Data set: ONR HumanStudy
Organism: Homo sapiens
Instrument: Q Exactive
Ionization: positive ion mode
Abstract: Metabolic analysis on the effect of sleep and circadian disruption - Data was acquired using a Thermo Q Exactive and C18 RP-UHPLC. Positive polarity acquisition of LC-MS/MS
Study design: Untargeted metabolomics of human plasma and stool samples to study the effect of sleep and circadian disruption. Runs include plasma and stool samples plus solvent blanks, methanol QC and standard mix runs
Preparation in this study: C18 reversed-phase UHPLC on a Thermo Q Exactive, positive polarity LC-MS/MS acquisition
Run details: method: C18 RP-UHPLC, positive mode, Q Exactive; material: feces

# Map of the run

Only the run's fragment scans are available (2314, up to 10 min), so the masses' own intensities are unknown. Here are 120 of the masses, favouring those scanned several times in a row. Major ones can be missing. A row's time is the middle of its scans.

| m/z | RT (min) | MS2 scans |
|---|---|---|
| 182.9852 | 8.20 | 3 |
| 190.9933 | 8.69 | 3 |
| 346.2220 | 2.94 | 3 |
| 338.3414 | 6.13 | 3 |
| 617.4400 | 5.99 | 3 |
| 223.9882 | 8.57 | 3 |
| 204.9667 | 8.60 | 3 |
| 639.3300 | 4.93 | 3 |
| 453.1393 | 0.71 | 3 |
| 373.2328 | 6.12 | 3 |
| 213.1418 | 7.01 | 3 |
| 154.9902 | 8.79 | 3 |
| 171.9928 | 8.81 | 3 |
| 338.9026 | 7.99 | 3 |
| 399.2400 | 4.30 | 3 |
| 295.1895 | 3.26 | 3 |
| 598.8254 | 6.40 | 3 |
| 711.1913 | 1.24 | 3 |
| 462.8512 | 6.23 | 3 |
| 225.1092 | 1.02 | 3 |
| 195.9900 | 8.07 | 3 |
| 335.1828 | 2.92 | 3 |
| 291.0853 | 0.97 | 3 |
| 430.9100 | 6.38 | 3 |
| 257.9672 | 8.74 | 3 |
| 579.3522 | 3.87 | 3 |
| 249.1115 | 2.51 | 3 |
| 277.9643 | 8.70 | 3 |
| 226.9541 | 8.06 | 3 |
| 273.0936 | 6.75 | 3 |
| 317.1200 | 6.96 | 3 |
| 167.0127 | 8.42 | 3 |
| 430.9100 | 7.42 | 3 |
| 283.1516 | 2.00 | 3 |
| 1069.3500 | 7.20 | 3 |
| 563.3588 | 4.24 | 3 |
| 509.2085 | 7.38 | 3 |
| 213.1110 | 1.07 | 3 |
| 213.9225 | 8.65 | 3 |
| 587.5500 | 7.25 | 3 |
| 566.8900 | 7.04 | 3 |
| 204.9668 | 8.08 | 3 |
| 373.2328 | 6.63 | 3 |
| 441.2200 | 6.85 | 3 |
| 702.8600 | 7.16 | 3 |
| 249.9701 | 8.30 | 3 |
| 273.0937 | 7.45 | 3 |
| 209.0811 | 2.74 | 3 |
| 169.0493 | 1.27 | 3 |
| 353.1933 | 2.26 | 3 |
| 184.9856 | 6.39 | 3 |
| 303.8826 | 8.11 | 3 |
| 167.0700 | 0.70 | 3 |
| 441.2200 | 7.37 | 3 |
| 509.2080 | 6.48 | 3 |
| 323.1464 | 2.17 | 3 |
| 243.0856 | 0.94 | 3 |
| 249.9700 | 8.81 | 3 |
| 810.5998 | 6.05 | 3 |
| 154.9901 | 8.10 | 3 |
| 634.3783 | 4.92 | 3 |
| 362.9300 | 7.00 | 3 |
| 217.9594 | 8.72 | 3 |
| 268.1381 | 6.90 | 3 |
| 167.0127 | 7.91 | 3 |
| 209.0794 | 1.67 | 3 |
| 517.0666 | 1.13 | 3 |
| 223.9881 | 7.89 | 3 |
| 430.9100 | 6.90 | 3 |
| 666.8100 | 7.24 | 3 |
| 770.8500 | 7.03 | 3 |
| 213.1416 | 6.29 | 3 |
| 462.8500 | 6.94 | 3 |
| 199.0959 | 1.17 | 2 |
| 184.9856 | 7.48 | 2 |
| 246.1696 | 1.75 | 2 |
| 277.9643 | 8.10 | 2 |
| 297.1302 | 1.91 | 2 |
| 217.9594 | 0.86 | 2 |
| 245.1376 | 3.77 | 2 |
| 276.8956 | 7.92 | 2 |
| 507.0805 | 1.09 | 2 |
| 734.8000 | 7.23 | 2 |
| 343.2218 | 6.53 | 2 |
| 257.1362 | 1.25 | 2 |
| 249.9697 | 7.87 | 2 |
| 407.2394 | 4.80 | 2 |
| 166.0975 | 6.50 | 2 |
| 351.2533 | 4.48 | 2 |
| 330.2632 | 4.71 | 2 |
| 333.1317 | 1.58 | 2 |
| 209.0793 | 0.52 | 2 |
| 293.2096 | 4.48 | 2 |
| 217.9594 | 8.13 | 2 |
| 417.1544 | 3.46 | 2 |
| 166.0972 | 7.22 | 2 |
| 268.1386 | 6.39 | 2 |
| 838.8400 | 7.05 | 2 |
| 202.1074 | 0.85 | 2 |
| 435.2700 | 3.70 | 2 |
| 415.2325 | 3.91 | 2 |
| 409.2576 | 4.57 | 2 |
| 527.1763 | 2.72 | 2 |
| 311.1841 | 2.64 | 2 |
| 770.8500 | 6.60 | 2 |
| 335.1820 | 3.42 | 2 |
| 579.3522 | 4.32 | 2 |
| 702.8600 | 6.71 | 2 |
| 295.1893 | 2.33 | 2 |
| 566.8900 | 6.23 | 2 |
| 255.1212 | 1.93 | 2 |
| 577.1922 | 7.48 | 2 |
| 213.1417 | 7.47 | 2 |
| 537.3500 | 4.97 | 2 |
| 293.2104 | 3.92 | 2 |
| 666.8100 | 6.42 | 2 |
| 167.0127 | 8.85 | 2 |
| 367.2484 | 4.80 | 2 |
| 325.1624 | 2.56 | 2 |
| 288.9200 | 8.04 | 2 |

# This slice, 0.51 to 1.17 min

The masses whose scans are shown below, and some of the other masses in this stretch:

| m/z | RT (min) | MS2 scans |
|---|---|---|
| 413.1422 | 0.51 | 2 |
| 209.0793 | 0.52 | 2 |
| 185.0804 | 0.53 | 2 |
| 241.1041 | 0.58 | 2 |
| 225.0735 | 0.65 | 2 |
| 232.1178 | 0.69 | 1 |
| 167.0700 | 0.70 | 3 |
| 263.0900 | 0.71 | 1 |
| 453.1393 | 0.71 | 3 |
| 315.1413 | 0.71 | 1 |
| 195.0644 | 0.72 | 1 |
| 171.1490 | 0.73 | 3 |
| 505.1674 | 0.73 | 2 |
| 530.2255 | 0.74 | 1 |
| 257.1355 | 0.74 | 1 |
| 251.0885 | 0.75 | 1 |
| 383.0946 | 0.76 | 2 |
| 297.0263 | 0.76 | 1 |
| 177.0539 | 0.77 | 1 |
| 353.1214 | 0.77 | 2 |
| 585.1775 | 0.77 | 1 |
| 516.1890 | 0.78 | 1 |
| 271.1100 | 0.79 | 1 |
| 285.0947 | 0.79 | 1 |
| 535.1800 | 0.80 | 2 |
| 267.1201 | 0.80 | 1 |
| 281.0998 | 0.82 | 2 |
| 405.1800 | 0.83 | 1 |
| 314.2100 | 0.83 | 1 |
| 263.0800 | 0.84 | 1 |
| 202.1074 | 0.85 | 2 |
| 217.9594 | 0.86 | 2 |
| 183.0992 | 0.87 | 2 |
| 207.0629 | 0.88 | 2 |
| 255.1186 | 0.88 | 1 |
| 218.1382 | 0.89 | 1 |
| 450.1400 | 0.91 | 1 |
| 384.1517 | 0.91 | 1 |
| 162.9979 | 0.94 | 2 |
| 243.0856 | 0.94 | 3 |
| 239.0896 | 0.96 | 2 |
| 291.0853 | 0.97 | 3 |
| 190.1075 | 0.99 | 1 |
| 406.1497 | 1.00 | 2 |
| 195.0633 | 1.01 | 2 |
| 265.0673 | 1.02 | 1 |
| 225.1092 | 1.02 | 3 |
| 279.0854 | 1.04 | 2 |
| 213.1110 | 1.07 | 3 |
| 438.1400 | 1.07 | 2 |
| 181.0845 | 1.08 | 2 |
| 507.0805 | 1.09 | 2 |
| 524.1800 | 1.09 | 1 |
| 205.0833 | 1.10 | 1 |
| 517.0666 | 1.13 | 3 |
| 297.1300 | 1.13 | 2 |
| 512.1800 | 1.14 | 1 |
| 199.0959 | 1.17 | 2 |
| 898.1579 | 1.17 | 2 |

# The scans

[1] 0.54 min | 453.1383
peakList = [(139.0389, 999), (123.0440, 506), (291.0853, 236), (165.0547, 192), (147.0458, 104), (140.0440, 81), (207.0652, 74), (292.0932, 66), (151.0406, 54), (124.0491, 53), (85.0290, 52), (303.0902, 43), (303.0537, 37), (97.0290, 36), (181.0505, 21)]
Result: Tentatively Catechin 7-O-glucopyranoside, OCC1OC(Oc2cc(O)c3c(c2)OC(c2ccc(O)c(O)c2)C(O)C3)C(O)C(O)C1O or a related isomer (C21H24O11, [M+H]+). (p = 0.50). Class: Flavonoids.
Assigned peaks:
85.0290: C4H5O2+
123.0440: C7H7O2+
139.0389: C7H7O3+
165.0547: C9H9O3+
207.0652: C11H11O4+
291.0853: C15H15O6+
303.0902: C9H19O11+

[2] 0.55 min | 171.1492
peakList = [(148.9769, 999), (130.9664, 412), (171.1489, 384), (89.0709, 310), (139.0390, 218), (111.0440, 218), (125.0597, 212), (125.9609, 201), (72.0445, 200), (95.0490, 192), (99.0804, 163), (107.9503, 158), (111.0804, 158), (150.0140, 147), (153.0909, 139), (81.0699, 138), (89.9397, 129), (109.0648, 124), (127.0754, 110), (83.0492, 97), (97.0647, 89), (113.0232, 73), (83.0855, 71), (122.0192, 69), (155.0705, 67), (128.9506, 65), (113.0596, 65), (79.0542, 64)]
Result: Tentative composition C9H19N2O+. Much of the strong signal is not assigned to this ion.

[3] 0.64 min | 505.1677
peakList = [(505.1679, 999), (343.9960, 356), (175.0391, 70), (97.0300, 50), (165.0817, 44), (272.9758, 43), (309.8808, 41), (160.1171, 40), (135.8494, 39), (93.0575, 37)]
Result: Ion formula C23H30NaO11+; adduct and structure open. A better scan would help confirm this.

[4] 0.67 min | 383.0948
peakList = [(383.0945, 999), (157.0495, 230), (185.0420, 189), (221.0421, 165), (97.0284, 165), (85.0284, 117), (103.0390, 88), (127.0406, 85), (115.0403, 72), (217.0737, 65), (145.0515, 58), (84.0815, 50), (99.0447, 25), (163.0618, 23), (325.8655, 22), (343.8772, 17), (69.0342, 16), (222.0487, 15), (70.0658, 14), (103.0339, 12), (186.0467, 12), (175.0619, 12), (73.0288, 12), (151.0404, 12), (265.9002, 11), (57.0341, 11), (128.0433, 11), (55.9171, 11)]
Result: Neutral losses: C6H10O5 to 221.0421. Small ions: 103.0390 C4H7O3+, 99.0447 C5H7O2+, 85.0284 C4H5O2+, 84.0815 C5H10N+, 73.0288 C3H5O2+, 70.0658 C4H8N+, 69.0342 C4H5O+.

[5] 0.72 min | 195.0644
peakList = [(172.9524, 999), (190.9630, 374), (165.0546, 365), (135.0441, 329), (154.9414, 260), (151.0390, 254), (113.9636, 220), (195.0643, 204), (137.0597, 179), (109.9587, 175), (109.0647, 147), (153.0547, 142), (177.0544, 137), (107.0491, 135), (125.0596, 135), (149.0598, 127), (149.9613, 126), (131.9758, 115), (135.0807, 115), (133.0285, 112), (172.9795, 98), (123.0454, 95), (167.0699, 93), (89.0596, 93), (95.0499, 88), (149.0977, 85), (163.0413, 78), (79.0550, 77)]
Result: Tentative composition C10H11O4+.

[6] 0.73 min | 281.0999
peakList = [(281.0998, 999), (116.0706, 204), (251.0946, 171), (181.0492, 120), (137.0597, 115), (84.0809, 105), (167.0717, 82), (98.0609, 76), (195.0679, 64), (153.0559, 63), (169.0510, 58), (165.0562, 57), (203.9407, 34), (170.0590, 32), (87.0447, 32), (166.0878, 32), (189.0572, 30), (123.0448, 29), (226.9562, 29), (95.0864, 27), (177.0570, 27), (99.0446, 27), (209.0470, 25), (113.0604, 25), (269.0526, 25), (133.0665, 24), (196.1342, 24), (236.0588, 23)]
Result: Small ions: 123.0448 C7H7O2+, 116.0706 C5H10NO2+, 113.0604 C6H9O2+, 99.0446 C5H7O2+, 98.0609 C5H8NO+, 95.0864 C7H11+, 87.0447 C4H7O2+, 84.0809 C5H10N+.

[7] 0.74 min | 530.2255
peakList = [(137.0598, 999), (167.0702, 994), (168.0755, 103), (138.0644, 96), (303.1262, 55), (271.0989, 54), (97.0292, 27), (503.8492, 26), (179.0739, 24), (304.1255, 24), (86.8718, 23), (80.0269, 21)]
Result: Likely formula C24H32O12 ([M+NH4]+, ion C24H36NO12+). (p = 0.99).
Assigned peaks:
137.0598: C8H9O2+
167.0702: C9H11O3+
303.1262: C10H23O10+

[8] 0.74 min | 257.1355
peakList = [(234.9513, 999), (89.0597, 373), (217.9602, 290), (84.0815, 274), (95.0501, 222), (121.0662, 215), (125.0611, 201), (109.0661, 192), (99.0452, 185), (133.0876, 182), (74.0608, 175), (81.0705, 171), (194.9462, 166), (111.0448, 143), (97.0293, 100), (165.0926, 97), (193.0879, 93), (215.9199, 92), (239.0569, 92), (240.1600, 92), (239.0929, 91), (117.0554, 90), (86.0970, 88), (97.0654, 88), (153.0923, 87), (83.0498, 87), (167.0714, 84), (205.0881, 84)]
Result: Small ions: 89.0597 C4H9O2+, 81.0705 C6H9+, 74.0608 C3H8NO+.

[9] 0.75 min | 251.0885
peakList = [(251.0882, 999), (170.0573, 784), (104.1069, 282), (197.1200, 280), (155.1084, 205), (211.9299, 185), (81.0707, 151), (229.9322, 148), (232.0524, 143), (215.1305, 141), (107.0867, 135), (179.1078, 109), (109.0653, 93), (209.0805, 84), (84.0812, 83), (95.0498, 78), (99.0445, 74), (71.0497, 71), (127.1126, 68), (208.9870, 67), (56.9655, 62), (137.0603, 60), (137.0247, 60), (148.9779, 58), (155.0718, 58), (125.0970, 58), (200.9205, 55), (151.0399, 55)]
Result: Small ions: 127.1126 C8H15O+, 109.0653 C7H9O+, 107.0867 C8H11+, 104.1069 C5H14NO+, 95.0498 C6H7O+, 81.0707 C6H9+, 71.0497 C4H7O+.

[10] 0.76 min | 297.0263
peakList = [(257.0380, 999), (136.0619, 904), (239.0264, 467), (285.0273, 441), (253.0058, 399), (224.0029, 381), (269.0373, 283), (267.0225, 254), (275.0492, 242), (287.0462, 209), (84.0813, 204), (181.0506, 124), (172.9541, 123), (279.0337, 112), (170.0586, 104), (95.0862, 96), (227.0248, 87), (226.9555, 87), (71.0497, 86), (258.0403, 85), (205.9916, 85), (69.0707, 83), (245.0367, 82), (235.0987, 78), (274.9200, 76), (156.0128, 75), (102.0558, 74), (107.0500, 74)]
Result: Small ions: 107.0500 C7H7O+, 95.0862 C7H11+, 84.0813 C5H10N+, 71.0497 C4H7O+, 69.0707 C5H9+.

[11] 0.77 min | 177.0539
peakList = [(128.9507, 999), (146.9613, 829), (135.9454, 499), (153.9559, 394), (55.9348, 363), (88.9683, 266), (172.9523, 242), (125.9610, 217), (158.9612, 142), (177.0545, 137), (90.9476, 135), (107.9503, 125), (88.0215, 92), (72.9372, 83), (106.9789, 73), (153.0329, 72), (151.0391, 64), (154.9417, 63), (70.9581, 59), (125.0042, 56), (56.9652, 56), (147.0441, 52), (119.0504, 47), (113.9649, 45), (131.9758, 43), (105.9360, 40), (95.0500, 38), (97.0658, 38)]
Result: Tentative composition C10H9O3+. Another ion of the same compound would help confirm this. Much of the strong signal is not assigned to this ion.

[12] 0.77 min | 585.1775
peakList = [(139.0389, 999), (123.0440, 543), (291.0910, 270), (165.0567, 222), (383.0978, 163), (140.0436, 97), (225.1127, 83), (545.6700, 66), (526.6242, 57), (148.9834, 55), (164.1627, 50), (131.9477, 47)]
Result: Likely formula C26H32O15 ([M+H]+, ion C26H33O15+). (p = 0.94). Class: Flavonoids.
Assigned peaks:
123.0440: C7H7O2+
139.0389: C7H7O3+
225.1127: C12H17O4+
291.0910: C8H19O11+
383.0978: C17H19O10+

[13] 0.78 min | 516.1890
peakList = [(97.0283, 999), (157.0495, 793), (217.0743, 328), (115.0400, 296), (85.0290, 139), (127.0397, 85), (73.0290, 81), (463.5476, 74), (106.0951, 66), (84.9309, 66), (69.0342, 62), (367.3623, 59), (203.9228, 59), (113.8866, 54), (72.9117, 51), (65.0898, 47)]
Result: Ion formula C19H34NO15+; adduct and structure open. (p = 0.99).
Assigned peaks:
69.0342: C4H5O+
73.0290: C3H5O2+
85.0290: C4H5O2+
97.0283: C5H5O2+
115.0400: C5H7O3+
127.0397: C6H7O3+
157.0495: C7H9O4+
217.0743: C12H11NO3+•

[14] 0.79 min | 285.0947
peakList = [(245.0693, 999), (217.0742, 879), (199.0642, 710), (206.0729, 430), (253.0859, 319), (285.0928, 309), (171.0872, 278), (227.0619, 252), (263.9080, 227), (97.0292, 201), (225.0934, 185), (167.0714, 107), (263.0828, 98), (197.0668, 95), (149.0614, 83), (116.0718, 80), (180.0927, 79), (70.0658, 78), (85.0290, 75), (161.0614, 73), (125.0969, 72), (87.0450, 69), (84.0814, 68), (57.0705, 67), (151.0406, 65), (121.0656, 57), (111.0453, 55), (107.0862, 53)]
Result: Small ions: 121.0656 C8H9O+, 107.0862 C8H11+, 97.0292 C5H5O2+, 87.0450 C4H7O2+, 85.0290 C4H5O2+, 84.0814 C5H10N+, 70.0658 C4H8N+, 57.0705 C4H9+.

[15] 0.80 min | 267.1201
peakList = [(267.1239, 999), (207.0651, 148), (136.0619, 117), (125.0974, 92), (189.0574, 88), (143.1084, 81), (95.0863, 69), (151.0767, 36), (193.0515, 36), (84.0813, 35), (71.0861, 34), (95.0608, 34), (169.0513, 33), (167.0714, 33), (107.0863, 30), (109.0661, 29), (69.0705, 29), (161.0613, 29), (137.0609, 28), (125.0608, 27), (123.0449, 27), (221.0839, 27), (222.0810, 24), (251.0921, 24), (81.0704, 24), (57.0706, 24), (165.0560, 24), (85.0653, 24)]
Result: Small ions: 125.0608 C7H9O2+, 107.0863 C8H11+, 95.0863 C7H11+, 95.0608 C5H7N2+, 85.0653 C5H9O+, 84.0813 C5H10N+, 81.0704 C6H9+, 71.0861 C5H11+, 69.0705 C5H9+, 57.0706 C4H9+.

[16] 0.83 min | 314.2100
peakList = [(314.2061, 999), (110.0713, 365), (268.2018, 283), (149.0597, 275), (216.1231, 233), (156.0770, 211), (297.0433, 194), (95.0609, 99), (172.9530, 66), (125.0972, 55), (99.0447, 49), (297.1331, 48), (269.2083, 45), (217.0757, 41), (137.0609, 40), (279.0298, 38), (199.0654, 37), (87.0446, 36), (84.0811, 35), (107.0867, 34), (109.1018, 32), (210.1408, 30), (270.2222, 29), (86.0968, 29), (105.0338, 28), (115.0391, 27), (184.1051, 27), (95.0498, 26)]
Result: Tentative composition C15H28N3O4+. (p = 0.74).
Assigned peaks:
84.0811: C5H10N+
86.0968: C5H12N+
87.0446: C4H7O2+
95.0498: C6H7O+
95.0609: C5H7N2+
99.0447: C5H7O2+
105.0338: C7H5O+
107.0867: C8H11+
109.1018: C8H13+
110.0713: C5H8N3+
115.0391: C5H7O3+
149.0597: C9H9O2+
156.0770: C6H10N3O2+
216.1231: C10H18NO4+ (loss of C5H10N2)
268.2018: C14H26N3O2+ (loss of CH2O2)
314.2061: C15H28N3O4+ precursor

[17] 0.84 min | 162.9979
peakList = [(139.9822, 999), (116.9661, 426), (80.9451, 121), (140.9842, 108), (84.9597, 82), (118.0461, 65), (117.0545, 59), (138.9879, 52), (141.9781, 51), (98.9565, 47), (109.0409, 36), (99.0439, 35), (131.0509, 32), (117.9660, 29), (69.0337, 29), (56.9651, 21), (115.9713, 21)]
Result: Likely inorganic or metal-containing ion. (p = 0.80)

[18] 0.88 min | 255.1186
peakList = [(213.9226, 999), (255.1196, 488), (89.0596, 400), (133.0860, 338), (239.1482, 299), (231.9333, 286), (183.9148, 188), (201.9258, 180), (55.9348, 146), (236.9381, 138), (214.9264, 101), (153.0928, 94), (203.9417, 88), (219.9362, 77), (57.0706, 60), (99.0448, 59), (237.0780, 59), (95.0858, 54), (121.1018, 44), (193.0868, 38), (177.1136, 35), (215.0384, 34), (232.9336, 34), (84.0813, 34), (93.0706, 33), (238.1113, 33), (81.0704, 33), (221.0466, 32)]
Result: Tentative composition C11H20NaO5+. The call may need more than this one scan. Much of the strong signal is not assigned to this ion.

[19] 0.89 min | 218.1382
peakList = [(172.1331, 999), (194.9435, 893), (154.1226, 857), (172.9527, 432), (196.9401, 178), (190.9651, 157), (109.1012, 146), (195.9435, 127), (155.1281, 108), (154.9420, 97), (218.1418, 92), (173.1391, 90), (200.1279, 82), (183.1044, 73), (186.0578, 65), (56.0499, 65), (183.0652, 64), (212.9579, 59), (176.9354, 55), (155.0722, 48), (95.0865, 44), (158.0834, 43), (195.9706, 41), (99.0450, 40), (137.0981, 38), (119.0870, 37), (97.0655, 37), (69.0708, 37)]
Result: Ion formula C10H20NO4+; adduct and structure open. (p = 0.98). Class: Carboxylic acids and derivatives. A better scan would help confirm this.
Assigned peaks:
56.0499: C3H6N+
95.0865: C7H11+
109.1012: C8H13+
154.1226: C9H16NO+ (loss of CH2O2 + H2O)
172.1331: C9H18NO2+ (loss of CH2O2)
200.1279: C10H18NO3+ (loss of H2O)

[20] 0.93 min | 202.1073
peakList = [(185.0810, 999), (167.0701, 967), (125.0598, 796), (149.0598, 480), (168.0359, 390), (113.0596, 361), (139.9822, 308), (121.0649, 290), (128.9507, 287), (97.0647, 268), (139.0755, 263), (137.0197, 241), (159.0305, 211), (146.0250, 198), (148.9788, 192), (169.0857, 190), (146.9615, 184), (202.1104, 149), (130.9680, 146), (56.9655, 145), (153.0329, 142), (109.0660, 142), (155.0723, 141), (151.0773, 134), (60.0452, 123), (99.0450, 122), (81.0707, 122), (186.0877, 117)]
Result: Likely formula C9H12O4 ([M+NH4]+, ion C9H16NO4+). (p = 0.98).
Assigned peaks:
81.0707: C6H9+
97.0647: C6H9O+
99.0450: C5H7O2+
113.0596: C6H9O2+ (loss of C3H7NO2)
121.0649: C8H9O+
125.0598: C7H9O2+ (loss of C2H7NO2)
139.0755: C8H11O2+ (loss of CH5NO2)
149.0598: C9H9O2+ (loss of 2 H2O + NH3)
167.0701: C9H11O3+ (loss of H2O + NH3)
185.0810: C9H13O4+ (loss of NH3)

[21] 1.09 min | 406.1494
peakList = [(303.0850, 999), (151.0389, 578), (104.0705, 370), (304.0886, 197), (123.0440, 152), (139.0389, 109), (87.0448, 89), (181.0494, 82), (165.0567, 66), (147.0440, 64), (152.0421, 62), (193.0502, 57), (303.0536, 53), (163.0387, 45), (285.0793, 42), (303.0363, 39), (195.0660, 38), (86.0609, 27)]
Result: Likely formula C20H23NO8 ([M+H]+, ion C20H24NO8+). (p = 0.95). Class: Flavonoids.
Chance of each structure for C20H23NO8 [M+H]+:
O=C(O)CCCNCc1c(O)cc(O)c2c1OC(c1ccc(O)c(O)c1)C(O)C2 (in silico) (20%)
other (80%)
Assigned peaks:
87.0448: C4H7O2+
104.0705: C4H10NO2+
123.0440: C7H7O2+
139.0389: C7H7O3+
147.0440: C9H7O2+
151.0389: C8H7O3+
163.0387: C9H7O3+
181.0494: C9H9O4+
193.0502: C10H9O4+
303.0850: C16H15O6+

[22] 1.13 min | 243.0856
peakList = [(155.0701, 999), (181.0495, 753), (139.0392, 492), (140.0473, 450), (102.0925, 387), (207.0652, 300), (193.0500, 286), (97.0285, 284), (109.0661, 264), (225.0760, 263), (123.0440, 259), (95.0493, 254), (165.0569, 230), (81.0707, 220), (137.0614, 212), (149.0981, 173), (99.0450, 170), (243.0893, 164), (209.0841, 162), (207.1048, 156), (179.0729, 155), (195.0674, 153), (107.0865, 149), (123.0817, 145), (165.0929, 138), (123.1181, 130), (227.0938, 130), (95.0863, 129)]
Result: Likely formula C11H14O6 ([M+H]+, ion C11H15O6+). (p = 0.98).
Chance of each structure for C11H14O6 [M+H]+:
2,3-dihydroxy-1-(4-hydroxy-3,5-dimethoxyphenyl)propan-1-one, COc1cc(C(=O)C(O)CO)cc(OC)c1O (44%)
methyl 2-hydroxy-2-(4-hydroxy-3,5-dimethoxyphenyl)acetate, COC(=O)C(O)c1cc(OC)c(O)c(OC)c1 (4%)
other (52%)
Assigned peaks:
81.0707: C6H9+
95.0493: C6H7O+
95.0863: C7H11+
97.0285: C5H5O2+
99.0450: C5H7O2+
107.0865: C8H11+
123.0440: C7H7O2+
139.0392: C7H7O3+
140.0473: C7H8O3+•
155.0701: C8H11O3+ (loss of C3H4O3)
181.0495: C9H9O4+ (loss of C2H6O2)
193.0500: C10H9O4+
207.0652: C11H11O4+ (loss of 2 H2O)
225.0760: C11H13O5+ (loss of H2O)

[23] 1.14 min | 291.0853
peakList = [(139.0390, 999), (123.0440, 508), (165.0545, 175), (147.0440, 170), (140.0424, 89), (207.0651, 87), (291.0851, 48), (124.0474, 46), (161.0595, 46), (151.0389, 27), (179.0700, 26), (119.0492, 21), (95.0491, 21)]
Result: Level 2: epicatechin | C15H14O6 | [M+H]+ | Oc1cc(O)c2c(c1)OC(c1ccc(O)c(O)c1)C(O)C2 The isomer 3`,4,4`,5,7-Pentahydroxyflavan (Oc1cc(O)c2c(c1)OC(c1ccc(O)c(O)c1)CC2O) fits about as well. Compound class: Phenylpropanoids and polyketides > Flavonoids.
Assigned peaks:
95.0491: C6H7O+
119.0492: C8H7O+
123.0440: C7H7O2+
139.0390: C7H7O3+
147.0440: C9H7O2+
151.0389: C8H7O3+
161.0595: C10H9O2+
165.0545: C9H9O3+
179.0700: C10H11O3+
207.0651: C11H11O4+ (loss of C4H4O2)
291.0851: C15H15O6+ precursor

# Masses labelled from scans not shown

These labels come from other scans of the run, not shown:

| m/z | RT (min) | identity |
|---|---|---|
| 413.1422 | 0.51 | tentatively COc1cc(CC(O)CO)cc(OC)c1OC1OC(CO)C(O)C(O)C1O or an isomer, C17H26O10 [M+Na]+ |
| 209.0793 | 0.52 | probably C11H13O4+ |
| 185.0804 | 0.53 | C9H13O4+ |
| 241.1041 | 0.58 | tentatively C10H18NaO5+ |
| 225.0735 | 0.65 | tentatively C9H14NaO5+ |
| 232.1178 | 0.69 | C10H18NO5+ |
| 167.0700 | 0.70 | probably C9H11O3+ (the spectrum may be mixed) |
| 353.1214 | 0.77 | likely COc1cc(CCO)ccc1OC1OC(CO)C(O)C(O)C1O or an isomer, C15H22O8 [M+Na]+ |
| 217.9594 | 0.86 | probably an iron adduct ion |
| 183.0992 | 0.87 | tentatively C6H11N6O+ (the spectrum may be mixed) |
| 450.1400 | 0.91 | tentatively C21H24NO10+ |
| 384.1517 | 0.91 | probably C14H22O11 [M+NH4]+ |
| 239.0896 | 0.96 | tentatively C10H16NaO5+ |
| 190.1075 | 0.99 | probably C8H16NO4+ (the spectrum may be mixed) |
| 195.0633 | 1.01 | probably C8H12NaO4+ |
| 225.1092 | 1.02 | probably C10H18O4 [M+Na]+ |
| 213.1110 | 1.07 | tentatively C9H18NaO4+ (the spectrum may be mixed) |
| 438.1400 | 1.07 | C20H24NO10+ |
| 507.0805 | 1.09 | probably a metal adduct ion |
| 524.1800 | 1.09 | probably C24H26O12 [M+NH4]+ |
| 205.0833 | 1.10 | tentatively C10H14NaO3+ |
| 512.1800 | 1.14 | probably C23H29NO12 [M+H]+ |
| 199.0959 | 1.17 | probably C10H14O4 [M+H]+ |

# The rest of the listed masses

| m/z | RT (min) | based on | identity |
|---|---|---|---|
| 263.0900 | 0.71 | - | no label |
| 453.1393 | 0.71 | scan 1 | tentatively Catechin 7-O-glucopyranoside or an isomer, C21H24O11 [M+H]+ |
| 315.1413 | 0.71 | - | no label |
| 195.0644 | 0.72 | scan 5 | tentatively C10H11O4+ |
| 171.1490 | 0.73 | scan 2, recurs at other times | tentatively C9H19N2O+ (the spectrum may be mixed) (perhaps background, or a peak's tail) |
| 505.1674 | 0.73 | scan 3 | probably C23H30NaO11+ |
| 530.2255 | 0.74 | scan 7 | probably C24H32O12 [M+NH4]+ |
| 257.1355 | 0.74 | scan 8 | no label |
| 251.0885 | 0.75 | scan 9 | no label |
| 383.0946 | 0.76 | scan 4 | no label |
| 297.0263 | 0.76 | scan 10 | no label |
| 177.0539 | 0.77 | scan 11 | tentatively C10H9O3+ (the spectrum may be mixed) |
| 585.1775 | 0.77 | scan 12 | probably C26H32O15 [M+H]+ |
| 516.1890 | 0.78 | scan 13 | C19H34NO15+ |
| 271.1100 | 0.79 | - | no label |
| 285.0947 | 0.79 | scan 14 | no label |
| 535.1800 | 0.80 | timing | probably [M+Na]+ of the molecule that gives 530.2255 (C24H32O12) |
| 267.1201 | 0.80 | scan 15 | no label |
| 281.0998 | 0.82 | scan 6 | no label |
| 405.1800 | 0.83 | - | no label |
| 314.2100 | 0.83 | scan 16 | tentatively C15H28N3O4+ |
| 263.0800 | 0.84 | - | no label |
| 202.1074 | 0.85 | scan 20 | probably C9H12O4 [M+NH4]+ |
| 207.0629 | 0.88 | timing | probably [M+Na]+ of the molecule that gives 202.1074 (C9H12O4) |
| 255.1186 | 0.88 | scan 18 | tentatively C11H20NaO5+ (the spectrum may be mixed) |
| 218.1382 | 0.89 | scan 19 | probably C10H20NO4+ |
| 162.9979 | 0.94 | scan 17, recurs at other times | probably an inorganic or metal-containing ion (perhaps background, or a peak's tail) |
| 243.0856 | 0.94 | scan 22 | probably C11H14O6 [M+H]+ |
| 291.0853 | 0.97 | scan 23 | putatively epicatechin or an isomer, C15H14O6 [M+H]+ |
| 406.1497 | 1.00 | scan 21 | probably C20H23NO8 [M+H]+ |
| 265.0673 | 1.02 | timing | probably [M+Na]+ of the molecule that gives 243.0856 (C11H14O6) |
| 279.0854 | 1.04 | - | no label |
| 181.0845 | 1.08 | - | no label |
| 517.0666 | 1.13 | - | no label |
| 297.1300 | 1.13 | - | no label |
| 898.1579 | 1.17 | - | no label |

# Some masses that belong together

- At 0.74 min, 2 masses probably come from one molecule, C24H32O12: 530.2255 [M+NH4]+ and 535.1800 [M+Na]+.
- At 0.85 min, 2 masses probably come from one molecule, C9H12O4: 202.1074 [M+NH4]+ and 207.0629 [M+Na]+.
- At 0.94 min, 2 masses probably come from one molecule, C11H14O6: 243.0856 [M+H]+ and 265.0673 [M+Na]+.